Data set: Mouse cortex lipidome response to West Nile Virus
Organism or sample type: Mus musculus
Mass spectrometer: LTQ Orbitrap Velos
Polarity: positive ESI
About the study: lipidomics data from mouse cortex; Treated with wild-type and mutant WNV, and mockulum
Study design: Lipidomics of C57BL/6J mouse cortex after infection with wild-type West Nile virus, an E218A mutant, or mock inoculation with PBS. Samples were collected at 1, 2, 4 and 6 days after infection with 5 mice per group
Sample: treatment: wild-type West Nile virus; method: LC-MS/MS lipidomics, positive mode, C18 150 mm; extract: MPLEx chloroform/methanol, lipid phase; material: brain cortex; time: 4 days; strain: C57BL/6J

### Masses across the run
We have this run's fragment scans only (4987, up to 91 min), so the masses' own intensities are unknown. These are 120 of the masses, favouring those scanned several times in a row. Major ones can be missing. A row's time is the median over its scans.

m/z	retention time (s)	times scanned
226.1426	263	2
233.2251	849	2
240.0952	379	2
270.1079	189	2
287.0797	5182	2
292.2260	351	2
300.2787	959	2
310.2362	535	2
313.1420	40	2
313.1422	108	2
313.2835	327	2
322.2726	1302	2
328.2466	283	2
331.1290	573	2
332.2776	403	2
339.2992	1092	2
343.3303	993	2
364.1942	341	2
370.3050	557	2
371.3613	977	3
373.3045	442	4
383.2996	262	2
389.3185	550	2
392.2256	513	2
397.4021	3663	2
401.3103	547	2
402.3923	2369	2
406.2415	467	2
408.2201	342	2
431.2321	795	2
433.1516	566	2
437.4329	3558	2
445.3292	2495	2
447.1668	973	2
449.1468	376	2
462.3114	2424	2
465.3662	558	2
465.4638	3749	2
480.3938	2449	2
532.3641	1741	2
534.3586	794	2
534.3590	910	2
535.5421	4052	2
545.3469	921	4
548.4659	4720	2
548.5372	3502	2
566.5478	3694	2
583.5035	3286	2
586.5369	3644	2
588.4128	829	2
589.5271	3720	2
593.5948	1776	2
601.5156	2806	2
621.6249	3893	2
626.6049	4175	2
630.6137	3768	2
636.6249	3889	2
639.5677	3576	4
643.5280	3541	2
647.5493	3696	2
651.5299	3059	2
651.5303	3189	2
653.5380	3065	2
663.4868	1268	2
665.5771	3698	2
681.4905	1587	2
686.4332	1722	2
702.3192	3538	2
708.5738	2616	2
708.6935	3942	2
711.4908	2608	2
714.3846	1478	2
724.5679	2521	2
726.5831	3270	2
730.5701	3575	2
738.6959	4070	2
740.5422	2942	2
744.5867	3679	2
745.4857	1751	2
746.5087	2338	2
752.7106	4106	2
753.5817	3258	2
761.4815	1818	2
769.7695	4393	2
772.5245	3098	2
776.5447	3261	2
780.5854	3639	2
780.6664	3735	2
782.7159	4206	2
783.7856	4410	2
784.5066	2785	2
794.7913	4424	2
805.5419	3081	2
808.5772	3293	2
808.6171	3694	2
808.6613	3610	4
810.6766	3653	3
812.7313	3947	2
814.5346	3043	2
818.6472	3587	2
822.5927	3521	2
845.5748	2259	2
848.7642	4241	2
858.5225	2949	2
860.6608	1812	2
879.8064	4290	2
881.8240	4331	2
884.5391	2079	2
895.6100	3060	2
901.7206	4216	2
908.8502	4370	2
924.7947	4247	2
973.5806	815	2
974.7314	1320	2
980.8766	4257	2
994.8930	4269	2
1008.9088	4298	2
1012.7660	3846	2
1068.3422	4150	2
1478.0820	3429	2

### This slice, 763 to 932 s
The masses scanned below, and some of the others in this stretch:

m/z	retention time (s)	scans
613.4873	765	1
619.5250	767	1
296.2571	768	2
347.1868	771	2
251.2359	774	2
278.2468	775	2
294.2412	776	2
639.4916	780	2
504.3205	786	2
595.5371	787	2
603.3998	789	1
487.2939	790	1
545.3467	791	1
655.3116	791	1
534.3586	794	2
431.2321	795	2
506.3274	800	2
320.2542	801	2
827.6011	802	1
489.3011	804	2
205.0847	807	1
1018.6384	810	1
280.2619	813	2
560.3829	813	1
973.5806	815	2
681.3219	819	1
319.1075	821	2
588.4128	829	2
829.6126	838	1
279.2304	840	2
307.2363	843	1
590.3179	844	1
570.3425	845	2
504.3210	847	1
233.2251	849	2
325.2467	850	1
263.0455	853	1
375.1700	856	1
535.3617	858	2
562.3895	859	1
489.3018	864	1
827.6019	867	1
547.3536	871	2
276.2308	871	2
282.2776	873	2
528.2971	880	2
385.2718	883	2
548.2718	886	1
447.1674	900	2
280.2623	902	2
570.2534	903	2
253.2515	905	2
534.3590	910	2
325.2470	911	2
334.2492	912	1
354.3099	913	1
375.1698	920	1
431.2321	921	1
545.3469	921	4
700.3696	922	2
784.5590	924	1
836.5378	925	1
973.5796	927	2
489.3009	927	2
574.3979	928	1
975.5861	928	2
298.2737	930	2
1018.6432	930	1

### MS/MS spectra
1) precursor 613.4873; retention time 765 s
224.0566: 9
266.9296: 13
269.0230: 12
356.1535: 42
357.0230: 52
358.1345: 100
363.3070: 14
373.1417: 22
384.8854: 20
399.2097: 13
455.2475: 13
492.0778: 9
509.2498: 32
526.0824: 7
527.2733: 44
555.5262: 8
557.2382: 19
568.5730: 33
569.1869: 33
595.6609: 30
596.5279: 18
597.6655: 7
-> The ion is C36H66N2NaO4+. This ion alone may not settle the call. Some main peaks are unassigned, so the spectrum may be mixed.

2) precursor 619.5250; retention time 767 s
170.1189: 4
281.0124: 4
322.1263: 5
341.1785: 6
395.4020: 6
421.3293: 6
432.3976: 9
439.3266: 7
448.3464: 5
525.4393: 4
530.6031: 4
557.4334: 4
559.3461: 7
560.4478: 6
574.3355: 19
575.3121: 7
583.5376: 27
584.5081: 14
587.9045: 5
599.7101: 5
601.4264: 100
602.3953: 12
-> Tentative composition C39H71O5+. A better scan would help confirm this.

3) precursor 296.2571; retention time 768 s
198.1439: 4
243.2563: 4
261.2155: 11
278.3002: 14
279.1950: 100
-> The ion is C18H34NO2+. A better scan would help confirm this. Some main peaks are unassigned, so the spectrum may be mixed.

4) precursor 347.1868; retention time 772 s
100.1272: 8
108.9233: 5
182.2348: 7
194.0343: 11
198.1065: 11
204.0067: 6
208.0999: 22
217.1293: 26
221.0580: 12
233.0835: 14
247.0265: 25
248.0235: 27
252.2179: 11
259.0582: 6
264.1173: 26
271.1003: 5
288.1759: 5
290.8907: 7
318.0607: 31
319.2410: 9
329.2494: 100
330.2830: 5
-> The ion is C20H28ClN2O+. A better scan would help confirm this.

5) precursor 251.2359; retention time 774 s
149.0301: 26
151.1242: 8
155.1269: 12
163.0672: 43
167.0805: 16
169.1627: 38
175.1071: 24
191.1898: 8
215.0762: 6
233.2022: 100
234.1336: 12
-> The ion is C17H31O+. A better scan would help confirm this. Some main peaks are unassigned, so the spectrum may be mixed.

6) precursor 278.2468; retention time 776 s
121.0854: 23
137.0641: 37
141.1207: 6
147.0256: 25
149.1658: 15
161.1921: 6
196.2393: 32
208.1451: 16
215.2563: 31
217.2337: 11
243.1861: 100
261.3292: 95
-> The ion is C18H32NO+. A better scan would help confirm this. Some main peaks are unassigned, so the spectrum may be mixed.

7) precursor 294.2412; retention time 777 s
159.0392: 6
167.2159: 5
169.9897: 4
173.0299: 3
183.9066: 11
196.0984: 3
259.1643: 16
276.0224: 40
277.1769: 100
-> Tentative composition C18H32NO2+. Some main peaks are unassigned, so the spectrum may be mixed.

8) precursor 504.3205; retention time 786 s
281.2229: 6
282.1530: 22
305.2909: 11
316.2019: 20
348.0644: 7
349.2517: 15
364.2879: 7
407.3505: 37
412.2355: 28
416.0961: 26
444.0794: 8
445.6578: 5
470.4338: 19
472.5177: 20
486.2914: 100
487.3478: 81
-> Tentative composition C29H47NO4P+. A better scan would help confirm this.

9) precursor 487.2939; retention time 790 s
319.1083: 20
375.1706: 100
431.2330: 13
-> [M+H]+ of C29H43O4P; best candidate, uncertain: CC(C)(C)c1cc2c(c(C(C)(C)C)c1)OP(=O)(O)Oc1c(cc(C(C)(C)C)cc1C(C)(C)C)C2. Confidence 0.54. Likely class: Organic phosphoric acids and derivatives.
Chance of each structure for C29H43O4P [M+H]+: CC(C)(C)c1cc2c(c(C(C)(C)C)c1)OP(=O)(O)Oc1c(cc(C(C)(C)C)cc1C(C)(C)C)C2, p=0.54 | CC(C)(C)c1ccc2c(C(C)(C)C)c1Cc1c(C(C)(C)C)ccc(c1C(C)(C)C)OP(=O)(O)O2, p=0.04 | COP1(=O)Oc2c(cc(C(C)(C)C)cc2C(C)(C)C)-c2cc(C(C)(C)C)cc(C(C)(C)C)c2O1, p=0.04 | CC(C)(C)c1cc2c(c(C(C)(C)C)c1)Cc1c(cc(C(C)(C)C)cc1C(C)(C)C)OP(=O)(O)O2, p=0.04 | none of these, p=0.34
Peak assignments: 431.2330: C25H36O4P+ loss of C4H8 | 375.1706: C21H28O4P+ | 319.1083: C17H20O4P+

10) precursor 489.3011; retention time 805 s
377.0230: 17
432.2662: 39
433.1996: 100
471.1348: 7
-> Tentative composition C29H44O4P+. What was isolated is the M+2 isotope of that ion.

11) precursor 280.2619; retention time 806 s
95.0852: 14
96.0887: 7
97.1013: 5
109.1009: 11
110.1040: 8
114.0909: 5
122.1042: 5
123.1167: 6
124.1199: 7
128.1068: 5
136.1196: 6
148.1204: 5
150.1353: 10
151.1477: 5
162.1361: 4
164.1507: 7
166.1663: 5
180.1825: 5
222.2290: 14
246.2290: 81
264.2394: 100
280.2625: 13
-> The ion is C18H34NO+. A better scan would help confirm this. Some main peaks are unassigned, so the spectrum may be mixed.

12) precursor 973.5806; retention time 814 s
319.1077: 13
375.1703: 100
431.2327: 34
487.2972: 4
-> Tentative composition C58H87O8P2+. Confidence 0.83.
Peak assignments: 319.1077: C17H20O4P+

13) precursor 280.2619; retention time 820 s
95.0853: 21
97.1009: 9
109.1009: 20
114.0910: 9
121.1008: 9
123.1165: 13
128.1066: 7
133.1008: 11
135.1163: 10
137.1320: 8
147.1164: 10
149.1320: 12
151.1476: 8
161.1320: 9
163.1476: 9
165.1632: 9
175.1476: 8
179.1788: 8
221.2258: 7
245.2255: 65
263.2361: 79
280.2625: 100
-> Tentatively the lipid FA 18:2 amide (C18H33NO, [M+H]+). Confidence 0.68.
Peak assignments: 280.2625: C18H34NO+ (precursor) | 263.2361: C18H31O+ loss of NH3 | 245.2255: C18H29+ loss of H2O + NH3 | 221.2258: C16H29+ loss of C2H5NO | 179.1788: C13H23+ | 165.1632: C12H21+ | 163.1476: C12H19+ | 151.1476: C11H19+ | 149.1320: C11H17+ | 147.1164: C11H15+ | 137.1320: C10H17+ | 135.1163: C10H15+ | 133.1008: C10H13+ | 128.1066: C7H14NO+ | 123.1165: C9H15+ | 121.1008: C9H13+ | 114.0910: C6H12NO+ | 109.1009: C8H13+ | 97.1009: C7H13+ | 95.0853: C7H11+

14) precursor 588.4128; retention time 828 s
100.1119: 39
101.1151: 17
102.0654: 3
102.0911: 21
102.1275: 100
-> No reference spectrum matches. Ranked ion formulas (unconfirmed): C37H54N3O3+, score 0.32. Fragments with one fitting formula: 102.1275 C6H16N+, 102.0911 C5H12NO+, 100.1119 C6H14N+.

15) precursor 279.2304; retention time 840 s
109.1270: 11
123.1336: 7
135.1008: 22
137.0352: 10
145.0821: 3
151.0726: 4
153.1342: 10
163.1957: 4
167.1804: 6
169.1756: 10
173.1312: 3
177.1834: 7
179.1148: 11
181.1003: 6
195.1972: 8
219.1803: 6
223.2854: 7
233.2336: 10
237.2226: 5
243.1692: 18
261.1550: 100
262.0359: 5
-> The ion is C18H31O2+. A better scan would help confirm this. Some main peaks are unassigned, so the spectrum may be mixed.

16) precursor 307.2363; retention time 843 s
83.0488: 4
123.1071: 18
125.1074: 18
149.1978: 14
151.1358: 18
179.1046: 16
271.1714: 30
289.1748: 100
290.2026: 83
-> Likely formula C18H30N2O2 ([M+H]+, ion C18H31N2O2+). Some main peaks are unassigned, so the spectrum may be mixed.

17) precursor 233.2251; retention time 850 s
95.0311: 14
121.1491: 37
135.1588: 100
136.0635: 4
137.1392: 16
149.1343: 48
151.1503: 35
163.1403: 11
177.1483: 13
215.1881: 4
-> The ion is C17H29+. A better scan would help confirm this. Some main peaks are unassigned, so the spectrum may be mixed.

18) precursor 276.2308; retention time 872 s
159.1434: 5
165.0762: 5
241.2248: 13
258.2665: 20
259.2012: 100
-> The ion is C18H30NO+. A better scan would help confirm this.

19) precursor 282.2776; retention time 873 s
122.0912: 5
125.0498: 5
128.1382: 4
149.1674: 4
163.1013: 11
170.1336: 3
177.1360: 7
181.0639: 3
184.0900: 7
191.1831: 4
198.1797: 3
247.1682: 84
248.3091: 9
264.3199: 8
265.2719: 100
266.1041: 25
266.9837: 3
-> Tentative composition C18H36NO+. Some main peaks are unassigned, so the spectrum may be mixed.

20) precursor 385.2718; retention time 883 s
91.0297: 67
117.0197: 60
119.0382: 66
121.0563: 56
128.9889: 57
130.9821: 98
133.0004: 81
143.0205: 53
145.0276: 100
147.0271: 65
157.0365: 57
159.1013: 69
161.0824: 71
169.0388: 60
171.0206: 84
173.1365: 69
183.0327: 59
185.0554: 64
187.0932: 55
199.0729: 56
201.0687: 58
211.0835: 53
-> Tentative composition C25H37O3+. Some main peaks are unassigned, so the spectrum may be mixed.

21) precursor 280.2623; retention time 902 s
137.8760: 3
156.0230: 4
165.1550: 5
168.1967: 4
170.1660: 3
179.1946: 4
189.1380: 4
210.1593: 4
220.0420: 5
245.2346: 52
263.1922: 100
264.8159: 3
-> The ion is C18H34NO+. A better scan would help confirm this. Some main peaks are unassigned, so the spectrum may be mixed.

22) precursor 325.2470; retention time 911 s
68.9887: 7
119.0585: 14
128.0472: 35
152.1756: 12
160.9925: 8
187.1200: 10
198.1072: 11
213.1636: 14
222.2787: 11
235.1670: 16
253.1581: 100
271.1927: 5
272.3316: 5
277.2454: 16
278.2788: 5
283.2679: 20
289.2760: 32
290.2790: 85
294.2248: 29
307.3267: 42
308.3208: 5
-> The ion is C18H33N2O3+. A better scan would help confirm this. Some main peaks are unassigned, so the spectrum may be mixed.

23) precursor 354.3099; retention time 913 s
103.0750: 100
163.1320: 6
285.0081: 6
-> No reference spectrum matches. Ranked ion formulas (unconfirmed): C20H40N3O2+, score 0.37. Fragments with one fitting formula: 103.0750 C5H11O2+.

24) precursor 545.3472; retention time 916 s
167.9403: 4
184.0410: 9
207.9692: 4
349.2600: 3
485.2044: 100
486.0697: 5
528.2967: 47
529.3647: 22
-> Tentative composition C31H50N2O4P+. This ion alone may not settle the call. Some main peaks are unassigned, so the spectrum may be mixed.

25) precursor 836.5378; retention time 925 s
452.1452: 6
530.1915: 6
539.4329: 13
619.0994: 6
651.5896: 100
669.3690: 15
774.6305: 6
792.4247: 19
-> The ion is C46H79NO10P+. A better scan would help confirm this.

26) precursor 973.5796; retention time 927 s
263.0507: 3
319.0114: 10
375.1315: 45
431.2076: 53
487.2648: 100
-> Tentative composition C58H87O8P2+. A better scan would help confirm this. Confidence 0.82.
Peak assignments: 375.1315: C13H29O8P2+ | 319.0114: C11H13O7P2+

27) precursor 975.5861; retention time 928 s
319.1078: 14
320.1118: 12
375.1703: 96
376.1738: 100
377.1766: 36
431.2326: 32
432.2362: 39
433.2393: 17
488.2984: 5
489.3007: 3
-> Tentative composition C58H87O8P2+. What was isolated is the M+2 isotope of that ion. Confidence 0.72.

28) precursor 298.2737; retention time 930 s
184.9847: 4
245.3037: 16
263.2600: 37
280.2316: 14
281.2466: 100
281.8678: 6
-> Tentative composition C18H36NO2+. A better scan would help confirm this. Confidence 0.87.
Peak assignments: 281.2466: C18H33O2+ loss of NH3

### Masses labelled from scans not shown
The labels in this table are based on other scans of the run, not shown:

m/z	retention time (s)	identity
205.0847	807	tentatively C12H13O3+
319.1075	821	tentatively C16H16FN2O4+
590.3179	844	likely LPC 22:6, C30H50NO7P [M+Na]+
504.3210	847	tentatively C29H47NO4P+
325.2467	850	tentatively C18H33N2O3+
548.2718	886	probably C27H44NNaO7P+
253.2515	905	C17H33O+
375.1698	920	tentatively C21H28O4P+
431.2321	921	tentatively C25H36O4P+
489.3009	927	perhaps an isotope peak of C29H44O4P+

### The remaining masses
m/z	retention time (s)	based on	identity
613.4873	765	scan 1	probably C36H66N2NaO4+ (the spectrum may be mixed)
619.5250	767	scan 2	tentatively C39H71O5+
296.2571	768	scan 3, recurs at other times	probably C18H34NO2+ (the spectrum may be mixed) (perhaps background, or a peak's tail)
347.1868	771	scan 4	probably C20H28ClN2O+
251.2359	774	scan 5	probably C17H31O+ (the spectrum may be mixed)
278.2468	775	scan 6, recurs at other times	probably C18H32NO+ (the spectrum may be mixed) (perhaps background, or a peak's tail)
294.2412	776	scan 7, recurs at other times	tentatively C18H32NO2+ (the spectrum may be mixed) (perhaps background, or a peak's tail)
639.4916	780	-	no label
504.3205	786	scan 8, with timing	probably [M+NH4]+ of the molecule that gives 487.2939 (C29H43O4P), usually a lab contaminant
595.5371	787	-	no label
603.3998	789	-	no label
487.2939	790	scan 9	tentatively CC(C)(C)c1cc2c(c(C(C)(C)C)c1)OP(=O)(O)Oc1c(cc(C(C)(C)C)cc1C(C)(C)C)C2, C29H43O4P [M+H]+, usually a lab contaminant
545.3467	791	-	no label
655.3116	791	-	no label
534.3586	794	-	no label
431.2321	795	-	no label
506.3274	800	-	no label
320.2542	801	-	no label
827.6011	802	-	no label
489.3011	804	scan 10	perhaps an isotope peak of C29H44O4P+
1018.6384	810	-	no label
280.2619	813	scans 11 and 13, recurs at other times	tentatively FA 18:2 amide, C18H33NO [M+H]+ (perhaps background, or a peak's tail)
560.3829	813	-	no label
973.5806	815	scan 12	tentatively C58H87O8P2+
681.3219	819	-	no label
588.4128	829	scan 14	no label
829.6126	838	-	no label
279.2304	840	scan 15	probably C18H31O2+ (the spectrum may be mixed)
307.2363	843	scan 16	probably C18H30N2O2 [M+H]+ (the spectrum may be mixed)
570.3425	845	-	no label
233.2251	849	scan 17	probably C17H29+ (the spectrum may be mixed)
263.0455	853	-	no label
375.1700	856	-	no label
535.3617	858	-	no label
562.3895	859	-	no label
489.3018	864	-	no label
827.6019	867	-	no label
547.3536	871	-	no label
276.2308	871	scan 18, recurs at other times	probably C18H30NO+ (perhaps background, or a peak's tail)
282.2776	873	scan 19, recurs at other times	tentatively C18H36NO+ (the spectrum may be mixed) (perhaps background, or a peak's tail)
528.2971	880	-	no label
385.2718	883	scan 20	tentatively C25H37O3+ (the spectrum may be mixed)
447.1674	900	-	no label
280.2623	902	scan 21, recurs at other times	probably C18H34NO+ (the spectrum may be mixed) (perhaps background, or a peak's tail)
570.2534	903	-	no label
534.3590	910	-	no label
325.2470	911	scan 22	probably C18H33N2O3+ (the spectrum may be mixed)
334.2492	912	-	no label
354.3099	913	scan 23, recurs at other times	no label (perhaps background, or a peak's tail)
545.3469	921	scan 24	tentatively C31H50N2O4P+ (the spectrum may be mixed)
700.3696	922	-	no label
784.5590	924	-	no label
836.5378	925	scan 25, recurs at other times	probably C46H79NO10P+ (perhaps background, or a peak's tail)
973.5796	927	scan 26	tentatively C58H87O8P2+
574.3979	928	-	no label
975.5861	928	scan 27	perhaps an isotope peak of C58H87O8P2+
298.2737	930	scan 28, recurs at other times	tentatively C18H36NO2+ (perhaps background, or a peak's tail)
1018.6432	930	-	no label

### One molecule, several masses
- At 790 s, 2 masses probably come from one molecule, tentatively CC(C)(C)c1cc2c(c(C(C)(C)C)c1)OP(=O)(O)Oc1c(cc(C(C)(C)C)cc1C(C)(C)C)C2 (C29H43O4P), usually a lab contaminant: 487.2939 [M+H]+ and 504.3205 [M+NH4]+.